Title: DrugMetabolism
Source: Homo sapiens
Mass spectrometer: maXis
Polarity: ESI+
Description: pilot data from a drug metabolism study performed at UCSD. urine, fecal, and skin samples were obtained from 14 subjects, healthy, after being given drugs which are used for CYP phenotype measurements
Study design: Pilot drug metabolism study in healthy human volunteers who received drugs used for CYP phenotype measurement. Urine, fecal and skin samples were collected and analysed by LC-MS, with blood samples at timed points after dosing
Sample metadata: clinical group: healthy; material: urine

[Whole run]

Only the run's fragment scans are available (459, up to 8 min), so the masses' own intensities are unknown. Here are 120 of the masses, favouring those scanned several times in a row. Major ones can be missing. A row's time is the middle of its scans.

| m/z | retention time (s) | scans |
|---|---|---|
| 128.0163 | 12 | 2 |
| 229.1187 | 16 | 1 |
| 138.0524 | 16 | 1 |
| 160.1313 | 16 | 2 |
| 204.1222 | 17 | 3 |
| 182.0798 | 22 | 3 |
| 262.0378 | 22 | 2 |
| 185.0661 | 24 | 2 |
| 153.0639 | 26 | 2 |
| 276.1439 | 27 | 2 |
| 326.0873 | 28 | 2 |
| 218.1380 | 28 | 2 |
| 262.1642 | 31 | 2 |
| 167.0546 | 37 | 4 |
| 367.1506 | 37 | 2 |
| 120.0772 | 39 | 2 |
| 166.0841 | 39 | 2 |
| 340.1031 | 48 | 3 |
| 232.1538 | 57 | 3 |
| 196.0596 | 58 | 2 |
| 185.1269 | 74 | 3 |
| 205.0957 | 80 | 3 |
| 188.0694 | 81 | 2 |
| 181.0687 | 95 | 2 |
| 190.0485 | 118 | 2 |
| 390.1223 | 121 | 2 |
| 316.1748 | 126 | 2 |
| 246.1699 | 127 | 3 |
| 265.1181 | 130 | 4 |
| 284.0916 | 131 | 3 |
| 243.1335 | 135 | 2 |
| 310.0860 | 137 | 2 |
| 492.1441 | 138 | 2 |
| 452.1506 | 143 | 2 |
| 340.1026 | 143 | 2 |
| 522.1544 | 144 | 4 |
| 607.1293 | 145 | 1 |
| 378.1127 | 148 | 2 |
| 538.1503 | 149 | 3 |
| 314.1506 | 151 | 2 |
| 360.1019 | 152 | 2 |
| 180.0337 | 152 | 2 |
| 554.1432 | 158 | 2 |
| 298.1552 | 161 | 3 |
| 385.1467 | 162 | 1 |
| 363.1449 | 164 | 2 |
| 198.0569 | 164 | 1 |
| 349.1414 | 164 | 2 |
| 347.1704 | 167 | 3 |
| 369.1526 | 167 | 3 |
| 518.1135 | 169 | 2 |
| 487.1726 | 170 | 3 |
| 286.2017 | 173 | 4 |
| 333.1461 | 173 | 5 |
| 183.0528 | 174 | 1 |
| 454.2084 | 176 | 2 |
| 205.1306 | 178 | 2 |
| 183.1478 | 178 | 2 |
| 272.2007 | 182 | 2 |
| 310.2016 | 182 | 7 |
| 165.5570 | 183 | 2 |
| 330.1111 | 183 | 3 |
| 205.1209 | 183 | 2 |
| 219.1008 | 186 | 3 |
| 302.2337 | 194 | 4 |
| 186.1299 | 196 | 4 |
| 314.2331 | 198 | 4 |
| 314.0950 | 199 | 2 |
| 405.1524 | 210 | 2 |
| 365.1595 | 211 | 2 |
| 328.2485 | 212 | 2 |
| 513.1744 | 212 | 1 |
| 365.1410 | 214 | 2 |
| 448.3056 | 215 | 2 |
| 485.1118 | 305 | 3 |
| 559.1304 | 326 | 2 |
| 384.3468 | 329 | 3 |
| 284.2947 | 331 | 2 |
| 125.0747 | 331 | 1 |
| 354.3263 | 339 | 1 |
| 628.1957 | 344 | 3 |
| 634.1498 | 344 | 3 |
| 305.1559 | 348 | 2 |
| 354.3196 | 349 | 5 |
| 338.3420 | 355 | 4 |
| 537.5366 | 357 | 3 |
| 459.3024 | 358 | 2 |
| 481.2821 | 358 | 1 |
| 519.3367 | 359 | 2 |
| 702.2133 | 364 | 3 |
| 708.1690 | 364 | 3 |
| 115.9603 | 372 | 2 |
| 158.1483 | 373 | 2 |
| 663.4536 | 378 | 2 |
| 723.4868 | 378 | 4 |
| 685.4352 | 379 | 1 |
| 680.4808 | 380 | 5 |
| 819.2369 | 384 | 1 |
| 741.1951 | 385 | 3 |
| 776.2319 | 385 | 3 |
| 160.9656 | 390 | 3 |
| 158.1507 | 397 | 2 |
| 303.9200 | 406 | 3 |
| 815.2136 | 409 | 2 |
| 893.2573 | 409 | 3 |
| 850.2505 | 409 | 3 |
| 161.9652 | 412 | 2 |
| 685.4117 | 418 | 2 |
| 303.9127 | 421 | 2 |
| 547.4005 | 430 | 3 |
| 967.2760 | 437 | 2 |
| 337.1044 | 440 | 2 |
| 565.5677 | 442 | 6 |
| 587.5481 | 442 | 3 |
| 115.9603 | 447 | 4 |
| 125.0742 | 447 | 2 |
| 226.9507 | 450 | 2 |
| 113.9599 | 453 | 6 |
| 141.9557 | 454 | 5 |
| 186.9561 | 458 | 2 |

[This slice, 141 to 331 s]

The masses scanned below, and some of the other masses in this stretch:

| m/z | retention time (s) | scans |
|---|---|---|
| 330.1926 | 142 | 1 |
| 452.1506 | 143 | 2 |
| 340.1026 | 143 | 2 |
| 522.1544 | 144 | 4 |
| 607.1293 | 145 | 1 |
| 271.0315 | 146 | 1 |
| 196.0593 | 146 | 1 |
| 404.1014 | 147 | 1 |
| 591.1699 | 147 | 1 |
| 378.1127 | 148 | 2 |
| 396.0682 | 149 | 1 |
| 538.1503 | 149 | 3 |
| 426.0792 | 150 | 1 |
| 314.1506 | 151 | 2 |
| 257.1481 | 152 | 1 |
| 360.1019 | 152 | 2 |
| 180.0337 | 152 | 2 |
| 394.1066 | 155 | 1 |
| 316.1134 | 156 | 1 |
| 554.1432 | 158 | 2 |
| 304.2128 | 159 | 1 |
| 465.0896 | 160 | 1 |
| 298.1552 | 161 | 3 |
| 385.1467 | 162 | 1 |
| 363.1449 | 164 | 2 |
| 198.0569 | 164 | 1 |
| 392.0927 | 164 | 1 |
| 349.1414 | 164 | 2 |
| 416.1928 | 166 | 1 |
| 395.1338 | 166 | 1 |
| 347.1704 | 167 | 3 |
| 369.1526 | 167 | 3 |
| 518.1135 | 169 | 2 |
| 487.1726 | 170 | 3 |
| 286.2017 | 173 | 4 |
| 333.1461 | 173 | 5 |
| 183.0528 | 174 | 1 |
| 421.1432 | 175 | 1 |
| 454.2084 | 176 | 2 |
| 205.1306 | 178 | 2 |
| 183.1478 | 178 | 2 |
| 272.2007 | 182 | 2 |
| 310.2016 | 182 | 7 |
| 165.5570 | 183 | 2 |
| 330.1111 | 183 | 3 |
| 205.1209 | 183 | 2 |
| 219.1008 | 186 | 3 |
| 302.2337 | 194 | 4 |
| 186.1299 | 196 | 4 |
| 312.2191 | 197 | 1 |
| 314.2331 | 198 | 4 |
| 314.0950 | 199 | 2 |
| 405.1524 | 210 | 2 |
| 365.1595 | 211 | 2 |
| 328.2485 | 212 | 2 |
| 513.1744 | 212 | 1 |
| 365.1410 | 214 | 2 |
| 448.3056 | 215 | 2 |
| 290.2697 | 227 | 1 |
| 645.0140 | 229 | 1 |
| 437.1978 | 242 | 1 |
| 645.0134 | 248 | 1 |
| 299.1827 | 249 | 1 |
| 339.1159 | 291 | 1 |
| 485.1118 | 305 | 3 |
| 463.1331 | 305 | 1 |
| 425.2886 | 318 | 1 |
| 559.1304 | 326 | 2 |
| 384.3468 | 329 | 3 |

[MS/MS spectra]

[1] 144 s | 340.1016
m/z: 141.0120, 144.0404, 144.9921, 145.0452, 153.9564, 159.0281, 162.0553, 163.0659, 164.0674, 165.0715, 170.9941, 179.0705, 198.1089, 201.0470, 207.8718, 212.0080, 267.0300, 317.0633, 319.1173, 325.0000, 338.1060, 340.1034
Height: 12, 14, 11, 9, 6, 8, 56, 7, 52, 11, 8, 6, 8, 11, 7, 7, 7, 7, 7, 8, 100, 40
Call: Best ion formula, uncertain: C15H18NO8+. A better scan would help confirm this.

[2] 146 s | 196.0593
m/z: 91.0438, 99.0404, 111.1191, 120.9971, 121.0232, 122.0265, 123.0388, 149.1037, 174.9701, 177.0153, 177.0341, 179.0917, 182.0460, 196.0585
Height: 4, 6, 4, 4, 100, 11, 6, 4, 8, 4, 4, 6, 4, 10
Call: Composition C9H10NO4+; not identified further. A better scan would help confirm this. Much of the strong signal is not assigned to this ion.

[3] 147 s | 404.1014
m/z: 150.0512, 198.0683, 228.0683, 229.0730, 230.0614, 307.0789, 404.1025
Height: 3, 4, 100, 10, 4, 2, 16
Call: Mass differences fit C6H8O6 to 228.0683. Candidate ion formulas, none certain: C16H22NO9S+ 0.57.

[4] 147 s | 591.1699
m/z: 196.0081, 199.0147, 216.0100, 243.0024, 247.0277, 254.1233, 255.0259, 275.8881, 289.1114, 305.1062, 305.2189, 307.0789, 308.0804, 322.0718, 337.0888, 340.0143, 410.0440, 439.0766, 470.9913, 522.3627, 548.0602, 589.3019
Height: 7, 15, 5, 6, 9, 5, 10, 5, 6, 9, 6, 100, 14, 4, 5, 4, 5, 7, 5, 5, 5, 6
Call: Best ion formula, uncertain: C26H32NaO14+. A better scan would help confirm this.
Peak formulas, by exact mass:
305.1062 = C9H21O11+
289.1114 = C9H21O10+

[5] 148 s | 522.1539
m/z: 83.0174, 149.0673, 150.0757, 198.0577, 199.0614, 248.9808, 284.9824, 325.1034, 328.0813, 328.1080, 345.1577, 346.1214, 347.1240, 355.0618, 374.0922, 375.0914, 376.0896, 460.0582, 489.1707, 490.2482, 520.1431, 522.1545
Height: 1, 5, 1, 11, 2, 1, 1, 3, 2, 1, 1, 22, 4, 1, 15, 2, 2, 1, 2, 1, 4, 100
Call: Best ion formula, uncertain: C23H28N3O9S+.
Peak formulas, by exact mass:
522.1545 = C23H28N3O9S+ precursor
376.0896 = C20H14N3O5+
346.1214 = C17H20N3O3S+ (C6H8O6 lost)
345.1577 = C22H21N2O2+
248.9808 = C6H5N2O7S+
198.0577 = C9H12NO2S+
150.0757 = C5H12NO4+

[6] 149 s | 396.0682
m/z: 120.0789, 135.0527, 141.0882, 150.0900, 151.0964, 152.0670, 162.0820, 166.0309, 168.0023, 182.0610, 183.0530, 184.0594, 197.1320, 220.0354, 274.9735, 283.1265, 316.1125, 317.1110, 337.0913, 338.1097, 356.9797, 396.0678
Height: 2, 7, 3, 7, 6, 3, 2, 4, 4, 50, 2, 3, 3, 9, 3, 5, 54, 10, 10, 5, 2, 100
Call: Ion C16H18N3O5S2+, likely [M+H]+ of C16H17N3O5S2; structure open.
Structure candidates for C16H17N3O5S2 [M+H]+, most likely first:
COc1c(C)cnc(CSc2nc3ccc(OS(=O)(=O)O)cc3[nH]2)c1C (in silico), p=0.18
none of these, p=0.82
Peak formulas, by exact mass:
396.0678 = C16H18N3O5S2+ precursor
317.1110 = C16H17N2O5+ (HNS2 lost)
316.1125 = C16H18N3O2S+ (SO3 lost)
197.1320 = C15H17+ (CHN3O5S2 lost)
184.0594 = C8H10NO4+
183.0530 = C11H7N2O+
166.0309 = C8H8NOS+
150.0900 = C9H12NO+
120.0789 = C8H10N+

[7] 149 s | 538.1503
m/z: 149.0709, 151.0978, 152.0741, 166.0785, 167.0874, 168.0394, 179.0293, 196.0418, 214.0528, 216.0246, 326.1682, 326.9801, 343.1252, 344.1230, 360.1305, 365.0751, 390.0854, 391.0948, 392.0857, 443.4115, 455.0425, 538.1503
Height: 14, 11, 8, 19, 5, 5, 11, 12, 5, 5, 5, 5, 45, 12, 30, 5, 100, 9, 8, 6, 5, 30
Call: [M+H]+ of C23H27N3O10S; probably COc1ccc2nc(S(=O)Cc3ncc(COC4OC(C(=O)O)C(O)C(O)C4O)c(OC)c3C)[nH]c2c1 or a near isomer.
Peak formulas, by exact mass:
538.1503 = C23H28N3O10S+ precursor
326.9801 = C12H7O9S+
216.0246 = C6H6N3O6+
196.0418 = C9H10NO2S+
179.0293 = C4H7N2O6+
168.0394 = C6H6N3O3+
167.0874 = C10H15S+
152.0741 = C5H14NO2S+
149.0709 = C8H9N2O+

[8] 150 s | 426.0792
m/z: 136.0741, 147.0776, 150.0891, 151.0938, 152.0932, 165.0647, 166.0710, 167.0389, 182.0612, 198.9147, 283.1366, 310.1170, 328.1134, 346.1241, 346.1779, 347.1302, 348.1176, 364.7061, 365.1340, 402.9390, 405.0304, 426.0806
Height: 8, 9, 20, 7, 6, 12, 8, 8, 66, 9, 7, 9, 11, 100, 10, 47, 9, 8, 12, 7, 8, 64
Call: Ion C17H20N3O6S2+, likely [M+H]+ of C17H19N3O6S2; structure open. A better scan would help confirm this.
Peak formulas, by exact mass:
426.0806 = C17H20N3O6S2+ precursor
348.1176 = C16H18N3O6+ (CH2S2 lost)
346.1241 = C17H20N3O3S+ (SO3 lost)
328.1134 = C17H18N3O2S+ (H2O4S lost)
310.1170 = C17H16N3O3+
165.0647 = C8H9N2O2+
150.0891 = C9H12NO+
136.0741 = C8H10NO+

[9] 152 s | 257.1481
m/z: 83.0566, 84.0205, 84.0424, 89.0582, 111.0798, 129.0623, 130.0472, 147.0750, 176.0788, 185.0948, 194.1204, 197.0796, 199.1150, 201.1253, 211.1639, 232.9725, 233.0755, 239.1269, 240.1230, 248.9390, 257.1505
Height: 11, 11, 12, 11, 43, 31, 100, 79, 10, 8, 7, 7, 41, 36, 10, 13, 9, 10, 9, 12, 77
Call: Composition C12H21N2O4+; not identified further.

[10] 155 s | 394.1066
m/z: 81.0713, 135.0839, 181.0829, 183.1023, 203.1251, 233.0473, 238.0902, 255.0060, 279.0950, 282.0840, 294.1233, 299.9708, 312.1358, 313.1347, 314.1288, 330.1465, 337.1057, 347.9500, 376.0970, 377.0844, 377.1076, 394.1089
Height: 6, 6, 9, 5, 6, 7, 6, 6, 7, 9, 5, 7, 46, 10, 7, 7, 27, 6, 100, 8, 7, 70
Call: Best ion formula, uncertain: C17H20N3O6S+. Another ion of the same compound would help confirm this.
Peak formulas, by exact mass:
394.1089 = C17H20N3O6S+ precursor
376.0970 = C17H18N3O5S+ (H2O lost)
330.1465 = C17H20N3O4+ (O2S lost)
312.1358 = C17H18N3O3+ (H2O3S lost)
282.0840 = C15H12N3O3+
279.0950 = C13H15N2O5+ (C4H5NOS lost)
255.0060 = C9H7N2O5S+ (C8H13NO lost)
238.0902 = C12H16NO2S+ (C5H4N2O4 lost)
233.0473 = C9H13O5S+ (C8H7N3O lost)
183.1023 = C10H15O3+

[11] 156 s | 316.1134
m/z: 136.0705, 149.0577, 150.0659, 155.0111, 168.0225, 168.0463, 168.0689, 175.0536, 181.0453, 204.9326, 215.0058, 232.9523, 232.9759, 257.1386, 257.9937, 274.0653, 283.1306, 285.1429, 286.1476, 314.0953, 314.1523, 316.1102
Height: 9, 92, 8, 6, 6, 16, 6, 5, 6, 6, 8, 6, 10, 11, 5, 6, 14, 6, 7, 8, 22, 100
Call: Ion C16H18N3O2S+, likely [M+H]+ of C16H17N3O2S; structure open. A better scan would help confirm this.
Peak formulas, by exact mass:
316.1102 = C16H18N3O2S+ precursor
274.0653 = C13H12N3O2S+ (C3H6 lost)
168.0463 = C8H10NOS+ (C8H8N2O lost)
168.0225 = C6H6N3OS+ (C10H12O lost)
150.0659 = C7H8N3O+ (C9H10OS lost)

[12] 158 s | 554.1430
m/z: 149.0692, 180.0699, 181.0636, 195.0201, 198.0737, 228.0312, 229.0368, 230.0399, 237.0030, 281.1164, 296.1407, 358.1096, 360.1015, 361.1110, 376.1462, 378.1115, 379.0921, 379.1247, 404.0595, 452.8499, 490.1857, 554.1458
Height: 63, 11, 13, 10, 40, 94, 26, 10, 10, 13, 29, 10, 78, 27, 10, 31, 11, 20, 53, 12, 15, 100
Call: Ion C23H28N3O11S+, likely [M+H]+ of C23H27N3O11S; structure open. A better scan would help confirm this.
Peak formulas, by exact mass:
554.1458 = C23H28N3O11S+ precursor
228.0312 = C9H10NO4S+
198.0737 = C9H12NO4+
180.0699 = C6H14NO3S+
149.0692 = C8H9N2O+

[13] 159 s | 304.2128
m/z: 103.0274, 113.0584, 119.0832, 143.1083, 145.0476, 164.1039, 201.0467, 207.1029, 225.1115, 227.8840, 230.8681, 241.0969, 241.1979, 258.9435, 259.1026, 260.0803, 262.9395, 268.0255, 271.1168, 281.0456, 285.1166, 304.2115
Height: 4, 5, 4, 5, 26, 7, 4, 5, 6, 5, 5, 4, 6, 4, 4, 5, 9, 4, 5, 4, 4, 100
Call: Composition C15H30NO5+; not identified further. A better scan would help confirm this.

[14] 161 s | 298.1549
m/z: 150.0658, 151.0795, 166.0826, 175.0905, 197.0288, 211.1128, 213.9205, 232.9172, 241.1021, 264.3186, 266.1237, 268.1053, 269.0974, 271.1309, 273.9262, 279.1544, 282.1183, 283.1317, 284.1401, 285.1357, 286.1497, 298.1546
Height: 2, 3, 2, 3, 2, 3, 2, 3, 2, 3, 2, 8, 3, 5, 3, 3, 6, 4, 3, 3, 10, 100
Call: Best ion formula, uncertain: C17H20N3O2+.

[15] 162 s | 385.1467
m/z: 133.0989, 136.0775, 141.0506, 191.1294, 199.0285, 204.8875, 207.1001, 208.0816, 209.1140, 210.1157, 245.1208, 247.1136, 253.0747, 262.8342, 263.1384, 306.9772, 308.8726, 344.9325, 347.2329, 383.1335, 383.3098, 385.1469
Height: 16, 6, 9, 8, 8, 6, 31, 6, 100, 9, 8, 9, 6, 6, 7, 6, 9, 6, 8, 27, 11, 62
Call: Ion C16H26NaO9+, likely [M+Na]+ of C16H26O9; structure open. A better scan would help confirm this.
Peak formulas, by exact mass:
385.1469 = C16H26NaO9+ precursor
247.1136 = C9H20NaO6+ (C7H6O3 lost)
209.1140 = C10H18NaO3+ (C6H8O6 lost)
141.0506 = C5H10NaO3+

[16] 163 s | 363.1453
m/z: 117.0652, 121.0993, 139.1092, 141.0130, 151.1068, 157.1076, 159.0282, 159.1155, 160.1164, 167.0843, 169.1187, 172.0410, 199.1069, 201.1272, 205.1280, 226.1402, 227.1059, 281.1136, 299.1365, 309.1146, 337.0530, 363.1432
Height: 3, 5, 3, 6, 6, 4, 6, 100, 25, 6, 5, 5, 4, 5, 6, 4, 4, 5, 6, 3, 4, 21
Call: Composition C19H23O7+; not identified further. A better scan would help confirm this.
Peak formulas, by exact mass:
363.1432 = C19H23O7+ precursor
281.1136 = C18H17O3+
227.1059 = C15H15O2+ (C4H8O5 lost)
201.1272 = C14H17O+ (C5H6O6 lost)
167.0843 = C13H11+ (C6H12O7 lost)
159.1155 = C12H15+
159.0282 = C6H7O5+
121.0993 = C9H13+

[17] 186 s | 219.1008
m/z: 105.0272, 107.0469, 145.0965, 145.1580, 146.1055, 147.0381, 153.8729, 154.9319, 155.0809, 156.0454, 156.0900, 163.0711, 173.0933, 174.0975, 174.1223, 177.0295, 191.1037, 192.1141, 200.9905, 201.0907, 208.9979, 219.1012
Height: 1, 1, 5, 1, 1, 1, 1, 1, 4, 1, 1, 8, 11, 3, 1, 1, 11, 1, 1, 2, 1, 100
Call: Composition C13H15O3+; not identified further. A better scan would help confirm this.

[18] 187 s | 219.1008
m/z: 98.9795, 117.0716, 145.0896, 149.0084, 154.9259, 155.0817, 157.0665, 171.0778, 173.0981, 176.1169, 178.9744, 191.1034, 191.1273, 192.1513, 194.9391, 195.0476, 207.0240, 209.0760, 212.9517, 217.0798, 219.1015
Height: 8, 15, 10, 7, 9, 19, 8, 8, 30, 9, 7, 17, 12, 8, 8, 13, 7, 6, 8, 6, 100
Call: Composition C13H15O3+; not identified further. A better scan would help confirm this.

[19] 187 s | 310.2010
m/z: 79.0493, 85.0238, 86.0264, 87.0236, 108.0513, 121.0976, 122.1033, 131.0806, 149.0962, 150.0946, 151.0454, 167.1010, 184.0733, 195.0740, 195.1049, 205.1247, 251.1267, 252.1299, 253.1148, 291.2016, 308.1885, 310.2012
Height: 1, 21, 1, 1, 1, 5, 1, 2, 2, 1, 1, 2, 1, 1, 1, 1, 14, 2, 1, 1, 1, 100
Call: Composition C17H28NO4+; not identified further.

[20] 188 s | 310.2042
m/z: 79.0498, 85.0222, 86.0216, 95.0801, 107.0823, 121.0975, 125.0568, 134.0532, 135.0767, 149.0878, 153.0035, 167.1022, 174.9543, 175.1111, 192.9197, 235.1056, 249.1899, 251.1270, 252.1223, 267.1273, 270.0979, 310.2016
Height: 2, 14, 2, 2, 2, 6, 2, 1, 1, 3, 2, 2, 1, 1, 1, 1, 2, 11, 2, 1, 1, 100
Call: Composition C17H28NO4+; not identified further. A better scan would help confirm this.

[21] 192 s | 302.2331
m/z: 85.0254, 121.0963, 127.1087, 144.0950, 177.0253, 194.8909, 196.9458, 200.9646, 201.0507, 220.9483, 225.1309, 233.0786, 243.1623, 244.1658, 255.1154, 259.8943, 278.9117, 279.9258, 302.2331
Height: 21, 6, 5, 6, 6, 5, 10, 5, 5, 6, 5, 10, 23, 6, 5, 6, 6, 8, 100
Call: Best ion formula, uncertain: C16H32NO4+.

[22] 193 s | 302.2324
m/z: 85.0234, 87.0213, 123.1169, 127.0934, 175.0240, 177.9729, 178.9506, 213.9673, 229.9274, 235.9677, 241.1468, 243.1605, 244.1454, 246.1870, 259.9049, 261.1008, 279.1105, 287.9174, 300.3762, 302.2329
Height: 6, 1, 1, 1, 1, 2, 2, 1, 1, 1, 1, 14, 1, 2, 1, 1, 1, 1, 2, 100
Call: Composition C16H32NO4+; not identified further. A better scan would help confirm this.

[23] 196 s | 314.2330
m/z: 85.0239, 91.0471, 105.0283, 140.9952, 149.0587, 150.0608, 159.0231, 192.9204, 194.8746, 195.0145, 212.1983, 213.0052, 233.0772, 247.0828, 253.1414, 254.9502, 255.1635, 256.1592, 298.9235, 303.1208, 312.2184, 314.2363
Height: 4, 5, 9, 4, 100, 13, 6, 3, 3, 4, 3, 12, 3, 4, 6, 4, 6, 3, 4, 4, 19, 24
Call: Composition C17H32NO4+; not identified further. Likely class: Fatty Acyls. A better scan would help confirm this.
Peak formulas, by exact mass:
149.0587 = C9H9O2+

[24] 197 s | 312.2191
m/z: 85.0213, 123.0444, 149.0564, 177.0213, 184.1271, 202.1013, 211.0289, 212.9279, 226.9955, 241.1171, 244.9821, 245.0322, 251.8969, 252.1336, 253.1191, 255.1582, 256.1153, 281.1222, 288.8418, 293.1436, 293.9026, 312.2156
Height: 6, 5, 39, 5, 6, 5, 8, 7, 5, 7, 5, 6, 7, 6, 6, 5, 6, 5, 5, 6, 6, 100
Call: Best ion formula, uncertain: C17H30NO4+. A better scan would help confirm this.

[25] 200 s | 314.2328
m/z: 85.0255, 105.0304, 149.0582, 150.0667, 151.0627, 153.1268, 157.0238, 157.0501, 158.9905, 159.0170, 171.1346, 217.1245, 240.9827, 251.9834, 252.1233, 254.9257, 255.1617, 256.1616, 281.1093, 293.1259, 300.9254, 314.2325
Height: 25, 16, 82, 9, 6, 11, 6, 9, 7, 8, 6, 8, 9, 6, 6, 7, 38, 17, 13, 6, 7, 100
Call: Composition C17H32NO4+; not identified further.

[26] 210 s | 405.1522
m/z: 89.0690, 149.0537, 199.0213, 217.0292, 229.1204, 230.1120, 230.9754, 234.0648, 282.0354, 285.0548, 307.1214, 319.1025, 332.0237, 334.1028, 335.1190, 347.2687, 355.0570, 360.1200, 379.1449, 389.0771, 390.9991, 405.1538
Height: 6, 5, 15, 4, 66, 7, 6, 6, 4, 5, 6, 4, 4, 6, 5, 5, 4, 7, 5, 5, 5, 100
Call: Best ion formula, uncertain: C19H26NaO8+. A better scan would help confirm this.
Peak formulas, by exact mass:
405.1538 = C19H26NaO8+ precursor
285.0548 = C10H14NaO8+ (C9H12 lost)

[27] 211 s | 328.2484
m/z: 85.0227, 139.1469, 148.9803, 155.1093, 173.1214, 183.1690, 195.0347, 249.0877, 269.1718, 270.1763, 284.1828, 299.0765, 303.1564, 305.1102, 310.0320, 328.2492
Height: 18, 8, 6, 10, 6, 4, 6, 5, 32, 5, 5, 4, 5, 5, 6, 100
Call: Best ion formula, uncertain: C18H34NO4+. A better scan would help confirm this.

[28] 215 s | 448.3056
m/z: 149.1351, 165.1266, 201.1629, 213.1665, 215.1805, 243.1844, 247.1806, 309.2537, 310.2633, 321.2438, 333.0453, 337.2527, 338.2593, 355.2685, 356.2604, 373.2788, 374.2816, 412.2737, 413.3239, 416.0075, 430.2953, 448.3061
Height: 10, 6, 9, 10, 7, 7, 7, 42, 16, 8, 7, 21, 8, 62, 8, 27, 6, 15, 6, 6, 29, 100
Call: Best ion formula, uncertain: C26H42NO5+.
Peak formulas, by exact mass:
448.3061 = C26H42NO5+ precursor
430.2953 = C26H40NO4+ (H2O lost)
356.2604 = C23H34NO2+ (C3H8O3 lost)
337.2527 = C24H33O+
309.2537 = C23H33+ (C3H9NO5 lost)
215.1805 = C16H23+
201.1629 = C15H21+
165.1266 = C11H17O+

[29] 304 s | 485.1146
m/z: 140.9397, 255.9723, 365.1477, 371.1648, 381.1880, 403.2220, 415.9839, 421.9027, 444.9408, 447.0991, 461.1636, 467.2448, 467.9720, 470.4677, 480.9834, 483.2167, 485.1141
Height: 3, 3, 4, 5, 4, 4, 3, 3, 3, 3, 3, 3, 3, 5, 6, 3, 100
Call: Best ion formula, uncertain: C23H21F3N2NaO3S+. Another ion of the same compound would help confirm this.

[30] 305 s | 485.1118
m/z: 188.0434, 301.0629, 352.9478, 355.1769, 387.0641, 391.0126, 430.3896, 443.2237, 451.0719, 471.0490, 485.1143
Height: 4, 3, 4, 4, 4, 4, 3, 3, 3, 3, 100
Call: Best ion formula, uncertain: C23H21F3N2NaO3S+. Another ion of the same compound would help confirm this.

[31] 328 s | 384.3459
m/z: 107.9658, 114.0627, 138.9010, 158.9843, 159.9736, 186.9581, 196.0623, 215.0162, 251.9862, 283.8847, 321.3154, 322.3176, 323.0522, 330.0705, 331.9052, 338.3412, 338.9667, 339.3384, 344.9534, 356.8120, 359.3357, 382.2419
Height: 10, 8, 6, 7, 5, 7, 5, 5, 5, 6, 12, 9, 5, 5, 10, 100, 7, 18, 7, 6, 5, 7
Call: Best ion formula, uncertain: C23H46NO3+.
Peak formulas, by exact mass:
338.3412 = C22H44NO+ (CH2O2 lost)
321.3154 = C22H41O+ (CH5NO2 lost)

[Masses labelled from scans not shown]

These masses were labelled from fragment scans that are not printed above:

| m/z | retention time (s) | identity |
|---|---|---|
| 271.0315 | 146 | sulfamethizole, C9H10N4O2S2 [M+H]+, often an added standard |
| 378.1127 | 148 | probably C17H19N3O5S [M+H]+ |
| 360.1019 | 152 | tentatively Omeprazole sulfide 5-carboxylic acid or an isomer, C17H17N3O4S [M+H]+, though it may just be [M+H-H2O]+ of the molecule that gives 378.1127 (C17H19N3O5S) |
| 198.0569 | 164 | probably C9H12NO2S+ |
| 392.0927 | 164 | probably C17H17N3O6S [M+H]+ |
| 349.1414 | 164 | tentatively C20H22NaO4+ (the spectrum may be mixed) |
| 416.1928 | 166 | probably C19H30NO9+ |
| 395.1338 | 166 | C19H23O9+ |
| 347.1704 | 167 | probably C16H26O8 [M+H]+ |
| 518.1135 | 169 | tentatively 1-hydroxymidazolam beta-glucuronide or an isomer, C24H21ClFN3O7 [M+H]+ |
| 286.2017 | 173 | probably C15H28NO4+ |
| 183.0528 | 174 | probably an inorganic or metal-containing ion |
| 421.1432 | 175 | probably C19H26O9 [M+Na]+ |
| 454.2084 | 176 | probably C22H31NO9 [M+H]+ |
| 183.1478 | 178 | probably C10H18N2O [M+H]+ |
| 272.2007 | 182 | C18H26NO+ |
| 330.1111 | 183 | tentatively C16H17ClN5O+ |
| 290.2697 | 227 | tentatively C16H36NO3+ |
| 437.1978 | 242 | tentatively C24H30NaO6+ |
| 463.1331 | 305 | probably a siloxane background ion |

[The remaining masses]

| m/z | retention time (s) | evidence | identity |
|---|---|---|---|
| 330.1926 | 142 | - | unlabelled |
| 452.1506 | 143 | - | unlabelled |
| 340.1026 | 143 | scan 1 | tentatively C15H18NO8+ |
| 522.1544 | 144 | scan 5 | tentatively C23H28N3O9S+ |
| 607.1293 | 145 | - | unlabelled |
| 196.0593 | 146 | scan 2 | probably C9H10NO4+ (the spectrum may be mixed) |
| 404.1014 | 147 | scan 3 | unlabelled |
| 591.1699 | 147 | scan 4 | tentatively C26H32NaO14+ |
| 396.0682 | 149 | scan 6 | probably C16H17N3O5S2 [M+H]+ |
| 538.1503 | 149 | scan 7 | likely COc1ccc2nc(S(=O)Cc3ncc(COC4OC(C(=O)O)C(O)C(O)C4O)c(OC)c3C)[nH]c2c1 or an isomer, C23H27N3O10S [M+H]+ |
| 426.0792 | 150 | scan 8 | probably C17H19N3O6S2 [M+H]+ |
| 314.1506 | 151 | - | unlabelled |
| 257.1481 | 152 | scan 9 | probably C12H21N2O4+ |
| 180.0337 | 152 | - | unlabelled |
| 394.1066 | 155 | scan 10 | tentatively C17H20N3O6S+ |
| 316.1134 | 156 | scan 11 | probably C16H17N3O2S [M+H]+ |
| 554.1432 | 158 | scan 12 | probably C23H27N3O11S [M+H]+ |
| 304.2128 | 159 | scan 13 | probably C15H30NO5+ |
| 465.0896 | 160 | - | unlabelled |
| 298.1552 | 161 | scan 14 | tentatively C17H20N3O2+ |
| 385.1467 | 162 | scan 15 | probably C16H26O9 [M+Na]+ |
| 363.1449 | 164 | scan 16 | probably C19H23O7+ |
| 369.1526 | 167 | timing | probably [M+Na]+ of the molecule that gives 347.1704 (C16H26O8) |
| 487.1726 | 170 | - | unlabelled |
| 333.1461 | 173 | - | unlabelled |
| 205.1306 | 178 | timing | probably [M+Na]+ of the molecule that gives 183.1478 (C10H18N2O) |
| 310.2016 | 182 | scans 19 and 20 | probably C17H28NO4+ |
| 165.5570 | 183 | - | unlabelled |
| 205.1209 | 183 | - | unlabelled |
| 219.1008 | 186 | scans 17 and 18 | probably C13H15O3+ |
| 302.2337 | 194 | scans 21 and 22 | tentatively C16H32NO4+ |
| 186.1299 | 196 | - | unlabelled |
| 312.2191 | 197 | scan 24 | tentatively C17H30NO4+ |
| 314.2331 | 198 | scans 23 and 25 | probably C17H32NO4+ |
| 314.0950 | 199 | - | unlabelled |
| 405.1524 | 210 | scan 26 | tentatively C19H26NaO8+ |
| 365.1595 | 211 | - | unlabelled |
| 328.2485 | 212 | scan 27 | tentatively C18H34NO4+ |
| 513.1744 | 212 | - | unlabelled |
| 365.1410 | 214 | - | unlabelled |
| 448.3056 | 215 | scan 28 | tentatively C26H42NO5+ |
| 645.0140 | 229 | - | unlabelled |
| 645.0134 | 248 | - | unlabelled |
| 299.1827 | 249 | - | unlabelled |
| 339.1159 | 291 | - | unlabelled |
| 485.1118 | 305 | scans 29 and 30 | tentatively C23H21F3N2NaO3S+ |
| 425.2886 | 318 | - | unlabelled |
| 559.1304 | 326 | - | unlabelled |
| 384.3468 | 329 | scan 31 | tentatively C23H46NO3+ |

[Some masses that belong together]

- At 167 s, 2 masses probably come from one molecule, C16H26O8: 347.1704 [M+H]+ and 369.1526 [M+Na]+.
- At 178 s, 2 masses probably come from one molecule, C10H18N2O: 183.1478 [M+H]+ and 205.1306 [M+Na]+.